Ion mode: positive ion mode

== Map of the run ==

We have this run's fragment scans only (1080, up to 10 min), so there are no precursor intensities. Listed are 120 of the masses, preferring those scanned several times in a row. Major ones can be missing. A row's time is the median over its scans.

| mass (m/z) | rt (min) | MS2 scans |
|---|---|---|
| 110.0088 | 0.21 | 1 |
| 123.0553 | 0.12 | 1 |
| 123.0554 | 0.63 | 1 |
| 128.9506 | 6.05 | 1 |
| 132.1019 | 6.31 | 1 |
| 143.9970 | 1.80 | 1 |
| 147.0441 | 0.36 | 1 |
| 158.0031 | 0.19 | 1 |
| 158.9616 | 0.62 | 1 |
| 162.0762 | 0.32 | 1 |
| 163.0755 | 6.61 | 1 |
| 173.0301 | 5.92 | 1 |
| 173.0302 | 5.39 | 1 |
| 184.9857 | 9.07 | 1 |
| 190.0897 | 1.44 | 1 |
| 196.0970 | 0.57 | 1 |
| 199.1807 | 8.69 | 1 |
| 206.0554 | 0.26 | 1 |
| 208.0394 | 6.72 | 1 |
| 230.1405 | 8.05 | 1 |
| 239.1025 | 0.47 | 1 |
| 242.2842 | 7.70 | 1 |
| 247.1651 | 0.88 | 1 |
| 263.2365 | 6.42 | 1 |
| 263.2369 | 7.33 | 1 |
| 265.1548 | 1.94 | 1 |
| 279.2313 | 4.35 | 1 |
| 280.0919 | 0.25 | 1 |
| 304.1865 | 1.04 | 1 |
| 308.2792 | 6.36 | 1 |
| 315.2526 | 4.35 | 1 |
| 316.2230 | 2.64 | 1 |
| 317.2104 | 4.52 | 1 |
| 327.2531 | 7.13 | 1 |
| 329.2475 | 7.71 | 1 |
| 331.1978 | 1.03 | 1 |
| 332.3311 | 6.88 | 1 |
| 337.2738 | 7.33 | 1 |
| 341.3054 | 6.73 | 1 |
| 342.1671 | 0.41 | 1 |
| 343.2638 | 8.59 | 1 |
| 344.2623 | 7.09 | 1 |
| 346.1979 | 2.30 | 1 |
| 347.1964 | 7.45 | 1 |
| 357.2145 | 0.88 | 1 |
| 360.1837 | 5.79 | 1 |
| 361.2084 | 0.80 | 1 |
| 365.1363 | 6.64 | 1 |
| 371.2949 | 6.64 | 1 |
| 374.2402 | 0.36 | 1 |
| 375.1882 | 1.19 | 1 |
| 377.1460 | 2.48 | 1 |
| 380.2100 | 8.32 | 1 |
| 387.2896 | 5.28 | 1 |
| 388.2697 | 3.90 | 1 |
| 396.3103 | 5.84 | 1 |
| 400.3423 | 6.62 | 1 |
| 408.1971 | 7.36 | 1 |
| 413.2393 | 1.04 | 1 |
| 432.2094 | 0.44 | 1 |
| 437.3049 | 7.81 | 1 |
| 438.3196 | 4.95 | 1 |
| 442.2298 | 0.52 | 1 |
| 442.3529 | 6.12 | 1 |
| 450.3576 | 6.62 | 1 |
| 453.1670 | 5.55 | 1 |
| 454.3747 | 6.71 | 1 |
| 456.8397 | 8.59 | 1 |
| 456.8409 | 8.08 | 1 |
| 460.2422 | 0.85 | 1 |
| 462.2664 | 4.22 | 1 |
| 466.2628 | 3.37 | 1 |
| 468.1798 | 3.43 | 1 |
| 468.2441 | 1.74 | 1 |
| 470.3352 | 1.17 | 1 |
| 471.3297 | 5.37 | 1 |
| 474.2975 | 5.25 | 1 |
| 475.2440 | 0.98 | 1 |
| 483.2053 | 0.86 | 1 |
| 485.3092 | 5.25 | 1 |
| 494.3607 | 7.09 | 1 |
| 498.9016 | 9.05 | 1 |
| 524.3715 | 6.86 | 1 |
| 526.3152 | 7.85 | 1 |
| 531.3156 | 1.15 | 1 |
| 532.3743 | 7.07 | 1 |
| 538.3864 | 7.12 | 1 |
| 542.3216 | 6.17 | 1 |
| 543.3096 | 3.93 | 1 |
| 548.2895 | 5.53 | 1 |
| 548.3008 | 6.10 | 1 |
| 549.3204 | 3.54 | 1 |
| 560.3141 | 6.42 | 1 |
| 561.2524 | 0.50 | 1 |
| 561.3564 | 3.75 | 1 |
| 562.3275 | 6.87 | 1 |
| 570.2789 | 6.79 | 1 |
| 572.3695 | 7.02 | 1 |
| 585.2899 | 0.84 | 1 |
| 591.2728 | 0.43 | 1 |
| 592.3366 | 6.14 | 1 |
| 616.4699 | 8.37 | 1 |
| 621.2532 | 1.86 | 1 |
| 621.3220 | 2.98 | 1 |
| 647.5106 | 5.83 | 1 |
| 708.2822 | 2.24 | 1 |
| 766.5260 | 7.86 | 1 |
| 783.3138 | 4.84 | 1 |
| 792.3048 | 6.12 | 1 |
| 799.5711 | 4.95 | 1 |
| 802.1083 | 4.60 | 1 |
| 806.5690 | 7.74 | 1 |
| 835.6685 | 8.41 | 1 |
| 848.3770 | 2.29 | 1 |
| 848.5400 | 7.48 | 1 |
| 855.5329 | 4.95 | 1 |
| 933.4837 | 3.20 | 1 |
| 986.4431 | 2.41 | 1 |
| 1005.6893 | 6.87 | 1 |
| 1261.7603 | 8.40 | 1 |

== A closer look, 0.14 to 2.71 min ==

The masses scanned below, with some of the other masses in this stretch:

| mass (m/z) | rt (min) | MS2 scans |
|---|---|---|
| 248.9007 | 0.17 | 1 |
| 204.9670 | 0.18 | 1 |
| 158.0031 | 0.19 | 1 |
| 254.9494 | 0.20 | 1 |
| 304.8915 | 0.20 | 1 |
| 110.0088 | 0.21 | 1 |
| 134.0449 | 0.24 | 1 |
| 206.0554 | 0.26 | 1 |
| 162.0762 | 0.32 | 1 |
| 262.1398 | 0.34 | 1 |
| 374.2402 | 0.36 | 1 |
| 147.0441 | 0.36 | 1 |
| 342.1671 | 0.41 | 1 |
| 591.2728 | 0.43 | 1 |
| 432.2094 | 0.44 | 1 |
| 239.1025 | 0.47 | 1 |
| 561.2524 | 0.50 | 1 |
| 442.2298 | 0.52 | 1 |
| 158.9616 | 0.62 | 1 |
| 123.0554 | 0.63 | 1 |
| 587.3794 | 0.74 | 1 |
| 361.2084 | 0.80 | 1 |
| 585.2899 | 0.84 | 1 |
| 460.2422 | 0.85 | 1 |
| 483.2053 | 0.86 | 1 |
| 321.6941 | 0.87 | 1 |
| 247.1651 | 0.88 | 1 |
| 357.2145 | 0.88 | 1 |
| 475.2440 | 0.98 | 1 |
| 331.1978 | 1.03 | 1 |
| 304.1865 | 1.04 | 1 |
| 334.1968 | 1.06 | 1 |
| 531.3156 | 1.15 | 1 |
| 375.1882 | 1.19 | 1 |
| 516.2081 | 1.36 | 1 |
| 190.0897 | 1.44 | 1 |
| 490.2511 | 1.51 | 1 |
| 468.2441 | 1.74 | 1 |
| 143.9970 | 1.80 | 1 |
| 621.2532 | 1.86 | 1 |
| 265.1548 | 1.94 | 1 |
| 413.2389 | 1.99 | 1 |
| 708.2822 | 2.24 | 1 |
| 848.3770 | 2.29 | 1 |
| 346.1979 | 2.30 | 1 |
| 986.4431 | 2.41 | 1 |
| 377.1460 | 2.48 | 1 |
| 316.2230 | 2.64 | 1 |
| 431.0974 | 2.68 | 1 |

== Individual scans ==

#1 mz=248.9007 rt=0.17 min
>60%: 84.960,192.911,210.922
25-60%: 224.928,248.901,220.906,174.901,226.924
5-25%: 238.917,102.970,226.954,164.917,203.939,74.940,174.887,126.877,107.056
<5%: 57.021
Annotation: Reads as inorganic or metal-containing ion. (p = 0.80)

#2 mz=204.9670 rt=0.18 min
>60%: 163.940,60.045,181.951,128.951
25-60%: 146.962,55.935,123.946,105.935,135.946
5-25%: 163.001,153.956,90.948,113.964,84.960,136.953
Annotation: Reads as inorganic or metal-containing ion. (p = 0.80)

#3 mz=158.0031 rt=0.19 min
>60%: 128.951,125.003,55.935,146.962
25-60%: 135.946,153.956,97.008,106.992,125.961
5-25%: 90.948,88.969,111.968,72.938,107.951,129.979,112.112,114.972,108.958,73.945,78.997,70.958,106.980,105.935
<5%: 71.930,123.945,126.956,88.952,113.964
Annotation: Reads as inorganic or metal-containing ion. (p = 0.80)

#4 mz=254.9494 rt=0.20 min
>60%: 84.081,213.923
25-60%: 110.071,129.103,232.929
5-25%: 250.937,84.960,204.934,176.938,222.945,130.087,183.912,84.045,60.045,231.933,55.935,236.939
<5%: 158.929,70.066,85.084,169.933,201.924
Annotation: Reads as inorganic or metal-containing ion. This scan alone may not settle the call. (p = 0.78)

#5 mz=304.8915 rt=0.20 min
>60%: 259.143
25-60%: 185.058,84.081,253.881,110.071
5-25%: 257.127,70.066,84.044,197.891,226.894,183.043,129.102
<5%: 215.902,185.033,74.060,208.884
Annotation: Reads as inorganic or metal-containing ion. This scan alone may not settle the call. (p = 0.78)

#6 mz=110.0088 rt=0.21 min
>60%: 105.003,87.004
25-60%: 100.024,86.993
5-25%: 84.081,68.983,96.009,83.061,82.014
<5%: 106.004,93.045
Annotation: Likely magnesium adduct ion: MgC3H4NO2+. (p = 0.96)

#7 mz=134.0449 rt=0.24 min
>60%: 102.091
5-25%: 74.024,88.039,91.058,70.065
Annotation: Ion formula C4H8NO4+; adduct and structure open. Some main peaks are unassigned, so the spectrum may be mixed.

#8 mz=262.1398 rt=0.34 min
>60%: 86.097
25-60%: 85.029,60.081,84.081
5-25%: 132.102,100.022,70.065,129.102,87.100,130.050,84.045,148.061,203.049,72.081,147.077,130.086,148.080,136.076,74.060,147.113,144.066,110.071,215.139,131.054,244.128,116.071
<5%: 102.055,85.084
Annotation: Tentatively Alpha-Aspartyl-lysine, NCCCCC(NC(=O)C(N)CC(=O)O)C(=O)O or a related isomer (C10H19N3O5, [M+H]+). (p = 0.59). Likely class: Carboxylic acids and derivatives.
Annotated peaks:
60.081: C3H10N+
70.065: C4H8N+
72.081: C4H10N+
74.060: C3H8NO+
84.045: C4H6NO+
84.081: C5H10N+
85.029: C4H5O2+
86.097: C5H12N+
102.055: C4H8NO2+
110.071: C5H8N3+
116.071: C5H10NO2+
129.102: C6H13N2O+
130.050: C5H8NO3+
130.086: C6H12NO2+
132.102: C6H14NO2+
136.076: C8H10NO+
144.066: C6H10NO3+
147.077: C5H11N2O3+
147.113: C6H15N2O2+
148.061: C5H10NO4+
244.128: C10H18N3O4+ (H2O lost)
Candidates for C10H19N3O5 [M+H]+, with the chance of each:
Alpha-Aspartyl-lysine, NCCCCC(NC(=O)C(N)CC(=O)O)C(=O)O (0.33)
H-Lys-Asp-OH, NCCCCC(N)C(=O)NC(CC(=O)O)C(=O)O (0.05)
other (0.62)

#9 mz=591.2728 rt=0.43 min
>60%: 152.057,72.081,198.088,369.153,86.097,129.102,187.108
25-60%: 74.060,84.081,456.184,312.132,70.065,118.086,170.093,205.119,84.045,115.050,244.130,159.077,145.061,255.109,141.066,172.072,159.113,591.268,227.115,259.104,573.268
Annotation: Tentative composition C24H44N2NaO13+. Another ion of the same compound would help confirm this. (p = 0.64).
Annotated peaks:
70.065: C4H8N+
72.081: C4H10N+
74.060: C3H8NO+
84.045: C4H6NO+
84.081: C5H10N+
86.097: C5H12N+
115.050: C4H7N2O2+
118.086: C5H12NO2+
129.102: C6H13N2O+
141.066: C6H9N2O2+
145.061: C5H9N2O3+
159.077: C6H11N2O3+
159.113: C7H15N2O2+
187.108: C8H15N2O3+
205.119: C8H17N2O4+
255.109: C9H19O8+
312.132: C14H20N2O6+•
456.184: C19H31NNaO10+
591.268: precursor

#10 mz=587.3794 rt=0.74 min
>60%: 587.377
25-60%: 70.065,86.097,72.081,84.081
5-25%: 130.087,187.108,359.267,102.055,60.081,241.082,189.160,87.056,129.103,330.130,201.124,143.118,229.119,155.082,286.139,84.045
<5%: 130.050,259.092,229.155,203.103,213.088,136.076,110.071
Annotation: Low-mass fragments fit 155.082 C7H11N2O2+, 143.118 C7H15N2O+, 136.076 C8H10NO+, 130.087 C6H12NO2+, 130.050 C5H8NO3+, 129.103 C6H13N2O+, 110.071 C5H8N3+, 102.055 C4H8NO2+, 87.056 C3H7N2O+, 86.097 C5H12N+, 84.081 C5H10N+, 84.045 C4H6NO+, 72.081 C4H10N+, 70.065 C4H8N+, 60.081 C3H10N+. Possible markers: 86.097 (leucine or isoleucine immonium), 84.081 (lysine or pipecolate immonium), 70.065 (proline immonium).

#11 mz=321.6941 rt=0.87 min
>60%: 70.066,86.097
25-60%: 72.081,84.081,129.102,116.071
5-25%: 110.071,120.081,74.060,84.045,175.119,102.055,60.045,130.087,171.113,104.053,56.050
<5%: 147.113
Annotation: Low-mass fragments fit 120.081 C8H10N+, 116.071 C5H10NO2+, 110.071 C5H8N3+, 102.055 C4H8NO2+, 86.097 C5H12N+, 84.081 C5H10N+, 84.045 C4H6NO+, 74.060 C3H8NO+, 72.081 C4H10N+, 70.066 C4H8N+, 60.045 C2H6NO+, 56.050 C3H6N+. Possible markers: 120.081 (phenylalanine immonium), 110.071 (histidine immonium), 86.097 (leucine or isoleucine immonium).

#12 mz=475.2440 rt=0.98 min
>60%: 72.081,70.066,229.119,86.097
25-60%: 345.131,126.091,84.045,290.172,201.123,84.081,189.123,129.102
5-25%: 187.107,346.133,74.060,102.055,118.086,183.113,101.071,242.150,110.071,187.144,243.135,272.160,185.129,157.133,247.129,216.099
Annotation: Low-mass fragments fit 129.102 C6H13N2O+, 126.091 C7H12NO+, 118.086 C5H12NO2+, 110.071 C5H8N3+, 102.055 C4H8NO2+, 101.071 C4H9N2O+, 86.097 C5H12N+, 84.081 C5H10N+, 84.045 C4H6NO+, 74.060 C3H8NO+, 72.081 C4H10N+, 70.066 C4H8N+. Possible markers: 86.097 (leucine or isoleucine immonium), 84.081 (lysine or pipecolate immonium), 84.045 (glutamate or glutamine fragment). Candidate ion formulas, none certain: C25H35N2O7+ 0.43.

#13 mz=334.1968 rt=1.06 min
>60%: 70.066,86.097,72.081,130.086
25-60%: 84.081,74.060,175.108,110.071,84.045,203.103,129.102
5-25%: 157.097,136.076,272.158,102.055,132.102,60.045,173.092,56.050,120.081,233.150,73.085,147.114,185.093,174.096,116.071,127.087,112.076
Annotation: Tentatively Thr-Thr-Leu, CC(C)CC(NC(=O)C(NC(=O)C(N)C(C)O)C(C)O)C(=O)O or a related isomer (C14H27N3O6, [M+H]+). (p = 0.51).
Annotated peaks:
56.050: C3H6N+
60.045: C2H6NO+
70.066: C4H8N+
72.081: C4H10N+
74.060: C3H8NO+
84.045: C4H6NO+
84.081: C5H10N+
86.097: C5H12N+
102.055: C4H8NO2+
110.071: C5H8N3+
116.071: C5H10NO2+
120.081: C8H10N+
127.087: C6H11N2O+
129.102: C6H13N2O+
130.086: C6H12NO2+
132.102: C6H14NO2+
136.076: C8H10NO+
147.114: C6H15N2O2+
157.097: C7H13N2O2+
173.092: C7H13N2O3+
175.108: C7H15N2O3+
185.093: C8H13N2O3+
203.103: C8H15N2O4+
233.150: C10H21N2O4+
Candidates for C14H27N3O6 [M+H]+, with the chance of each:
Thr-Thr-Leu, CC(C)CC(NC(=O)C(NC(=O)C(N)C(C)O)C(C)O)C(=O)O (0.15)
Thr-Thr-Ile, CCC(C)C(NC(=O)C(NC(=O)C(N)C(C)O)C(C)O)C(=O)O (0.11)
other (0.74)

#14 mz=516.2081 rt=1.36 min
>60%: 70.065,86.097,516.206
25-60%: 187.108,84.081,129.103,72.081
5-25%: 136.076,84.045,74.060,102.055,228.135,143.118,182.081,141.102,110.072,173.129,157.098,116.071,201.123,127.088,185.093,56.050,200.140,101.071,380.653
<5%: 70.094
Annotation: Low-mass fragments fit 143.118 C7H15N2O+, 141.102 C7H13N2O+, 129.103 C6H13N2O+, 116.071 C5H10NO2+, 102.055 C4H8NO2+, 101.071 C4H9N2O+, 86.097 C5H12N+, 84.081 C5H10N+, 84.045 C4H6NO+, 74.060 C3H8NO+, 72.081 C4H10N+, 70.065 C4H8N+, 56.050 C3H6N+. Possible markers: 86.097 (leucine or isoleucine immonium), 84.081 (lysine or pipecolate immonium), 84.045 (glutamate or glutamine fragment).

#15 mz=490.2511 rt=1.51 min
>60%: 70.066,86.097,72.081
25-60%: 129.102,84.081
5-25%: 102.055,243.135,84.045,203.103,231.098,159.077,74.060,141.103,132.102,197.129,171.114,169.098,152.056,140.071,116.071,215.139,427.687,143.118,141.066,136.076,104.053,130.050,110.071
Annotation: Tentative composition C20H36N5O9+. (p = 0.53).
Annotated peaks:
70.066: C4H8N+
72.081: C4H10N+
74.060: C3H8NO+
84.045: C4H6NO+
84.081: C5H10N+
86.097: C5H12N+
102.055: C4H8NO2+
110.071: C5H8N3+
116.071: C5H10NO2+
129.102: C6H13N2O+
130.050: C5H8NO3+
132.102: C6H14NO2+
136.076: C8H10NO+
140.071: C7H10NO2+
141.066: C6H9N2O2+
141.103: C7H13N2O+
143.118: C7H15N2O+
159.077: C6H11N2O3+
169.098: C8H13N2O2+
171.114: C8H15N2O2+
197.129: C10H17N2O2+
203.103: C8H15N2O4+
215.139: C10H19N2O3+
231.098: C9H15N2O5+
243.135: C11H19N2O4+

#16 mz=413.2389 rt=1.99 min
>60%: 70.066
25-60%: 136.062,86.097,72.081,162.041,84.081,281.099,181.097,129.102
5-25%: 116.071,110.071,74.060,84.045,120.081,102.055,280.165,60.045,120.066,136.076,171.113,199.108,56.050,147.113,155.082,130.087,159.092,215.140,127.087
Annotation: Tentative composition C19H33N4O6+. (p = 0.70).
Annotated peaks:
56.050: C3H6N+
60.045: C2H6NO+
70.066: C4H8N+
72.081: C4H10N+
74.060: C3H8NO+
84.045: C4H6NO+
84.081: C5H10N+
86.097: C5H12N+
102.055: C4H8NO2+
110.071: C5H8N3+
116.071: C5H10NO2+
120.066: C4H10NO3+
120.081: C8H10N+
127.087: C6H11N2O+
129.102: C6H13N2O+
130.087: C6H12NO2+
136.076: C8H10NO+
147.113: C6H15N2O2+
155.082: C7H11N2O2+
159.092: C10H11N2+
171.113: C8H15N2O2+
181.097: C9H13N2O2+
199.108: C9H15N2O3+
215.140: C10H19N2O3+
280.165: C14H22N3O3+
Candidates for C19H32N4O6 [M+H]+, with the chance of each:
CC(C)C(NC(=O)C(NC(=O)C1CCCN1)C(C)O)C(=O)N1CCCC1C(=O)O (in silico) (0.13)
other (0.87)

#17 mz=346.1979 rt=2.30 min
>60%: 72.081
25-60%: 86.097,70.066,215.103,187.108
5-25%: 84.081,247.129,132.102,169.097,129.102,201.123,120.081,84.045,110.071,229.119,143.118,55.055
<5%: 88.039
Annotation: Tentative composition C15H28N3O6+. (p = 0.69).
Annotated peaks:
55.055: C4H7+
70.066: C4H8N+
72.081: C4H10N+
84.045: C4H6NO+
84.081: C5H10N+
86.097: C5H12N+
88.039: C3H6NO2+
110.071: C5H8N3+
120.081: C8H10N+
129.102: C6H13N2O+
132.102: C6H14NO2+
143.118: C7H15N2O+
169.097: C8H13N2O2+
187.108: C8H15N2O3+
201.123: C9H17N2O3+
215.103: C9H15N2O4+
229.119: C10H17N2O4+
247.129: C10H19N2O5+ (C5H9NO lost)

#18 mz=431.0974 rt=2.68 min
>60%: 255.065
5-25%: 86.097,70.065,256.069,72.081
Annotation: Neutral losses: C6H8O6 to 255.065. Low-mass fragments fit 86.097 C5H12N+, 72.081 C4H10N+, 70.065 C4H8N+. Possible markers: 86.097 (leucine or isoleucine immonium). Candidate ion formulas, none certain: C15H20N4O9P+ 0.12.

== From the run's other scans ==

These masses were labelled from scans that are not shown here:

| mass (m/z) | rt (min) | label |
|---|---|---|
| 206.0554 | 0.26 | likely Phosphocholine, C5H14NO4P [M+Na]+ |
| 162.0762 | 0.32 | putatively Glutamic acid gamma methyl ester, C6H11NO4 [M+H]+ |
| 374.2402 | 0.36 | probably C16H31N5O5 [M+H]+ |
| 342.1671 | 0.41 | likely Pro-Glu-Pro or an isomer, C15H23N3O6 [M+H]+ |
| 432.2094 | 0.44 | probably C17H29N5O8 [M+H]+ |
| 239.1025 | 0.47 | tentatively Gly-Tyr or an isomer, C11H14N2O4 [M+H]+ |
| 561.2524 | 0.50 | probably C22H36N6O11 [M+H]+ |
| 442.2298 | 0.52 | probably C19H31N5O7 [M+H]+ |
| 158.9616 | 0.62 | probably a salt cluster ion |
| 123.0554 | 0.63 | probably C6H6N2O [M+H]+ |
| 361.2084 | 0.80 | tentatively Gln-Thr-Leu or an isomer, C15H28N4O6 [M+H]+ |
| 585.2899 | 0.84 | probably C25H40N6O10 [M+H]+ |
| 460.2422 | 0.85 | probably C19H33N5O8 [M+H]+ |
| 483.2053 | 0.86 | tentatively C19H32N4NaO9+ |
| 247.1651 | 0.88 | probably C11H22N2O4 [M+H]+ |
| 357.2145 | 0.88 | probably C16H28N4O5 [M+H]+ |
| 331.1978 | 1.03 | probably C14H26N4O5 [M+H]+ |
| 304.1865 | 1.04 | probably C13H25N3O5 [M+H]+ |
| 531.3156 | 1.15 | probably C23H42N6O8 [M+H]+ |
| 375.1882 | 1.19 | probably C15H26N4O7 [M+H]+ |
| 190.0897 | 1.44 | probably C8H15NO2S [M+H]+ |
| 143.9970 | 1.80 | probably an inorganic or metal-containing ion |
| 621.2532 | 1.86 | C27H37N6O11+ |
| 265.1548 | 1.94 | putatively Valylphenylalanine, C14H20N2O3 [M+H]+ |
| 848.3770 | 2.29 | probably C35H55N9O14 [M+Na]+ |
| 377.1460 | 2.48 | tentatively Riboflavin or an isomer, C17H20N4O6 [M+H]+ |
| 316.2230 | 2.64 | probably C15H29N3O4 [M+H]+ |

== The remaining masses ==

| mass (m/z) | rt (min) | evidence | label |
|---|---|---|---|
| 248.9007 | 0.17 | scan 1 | probably an inorganic or metal-containing ion |
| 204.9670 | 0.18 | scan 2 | probably an inorganic or metal-containing ion |
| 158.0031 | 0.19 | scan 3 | probably an inorganic or metal-containing ion |
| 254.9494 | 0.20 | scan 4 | probably an inorganic or metal-containing ion |
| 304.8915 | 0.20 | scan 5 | probably an inorganic or metal-containing ion |
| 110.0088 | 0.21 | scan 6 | probably a magnesium adduct ion |
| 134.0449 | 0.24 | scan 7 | probably C4H8NO4+ (the spectrum may be mixed) |
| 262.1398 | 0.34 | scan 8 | tentatively Alpha-Aspartyl-lysine or an isomer, C10H19N3O5 [M+H]+ |
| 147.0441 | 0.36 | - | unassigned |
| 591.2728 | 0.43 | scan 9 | tentatively C24H44N2NaO13+ |
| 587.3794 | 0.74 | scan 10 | unassigned |
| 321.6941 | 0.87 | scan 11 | unassigned |
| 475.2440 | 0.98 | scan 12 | unassigned |
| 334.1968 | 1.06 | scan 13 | tentatively Thr-Thr-Leu or an isomer, C14H27N3O6 [M+H]+ |
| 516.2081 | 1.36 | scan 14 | unassigned |
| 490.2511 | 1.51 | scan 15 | tentatively C20H36N5O9+ |
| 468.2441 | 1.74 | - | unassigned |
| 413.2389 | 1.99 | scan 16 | tentatively C19H33N4O6+ |
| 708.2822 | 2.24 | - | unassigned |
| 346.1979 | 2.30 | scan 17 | tentatively C15H28N3O6+ |
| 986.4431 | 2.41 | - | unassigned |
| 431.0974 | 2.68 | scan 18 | unassigned |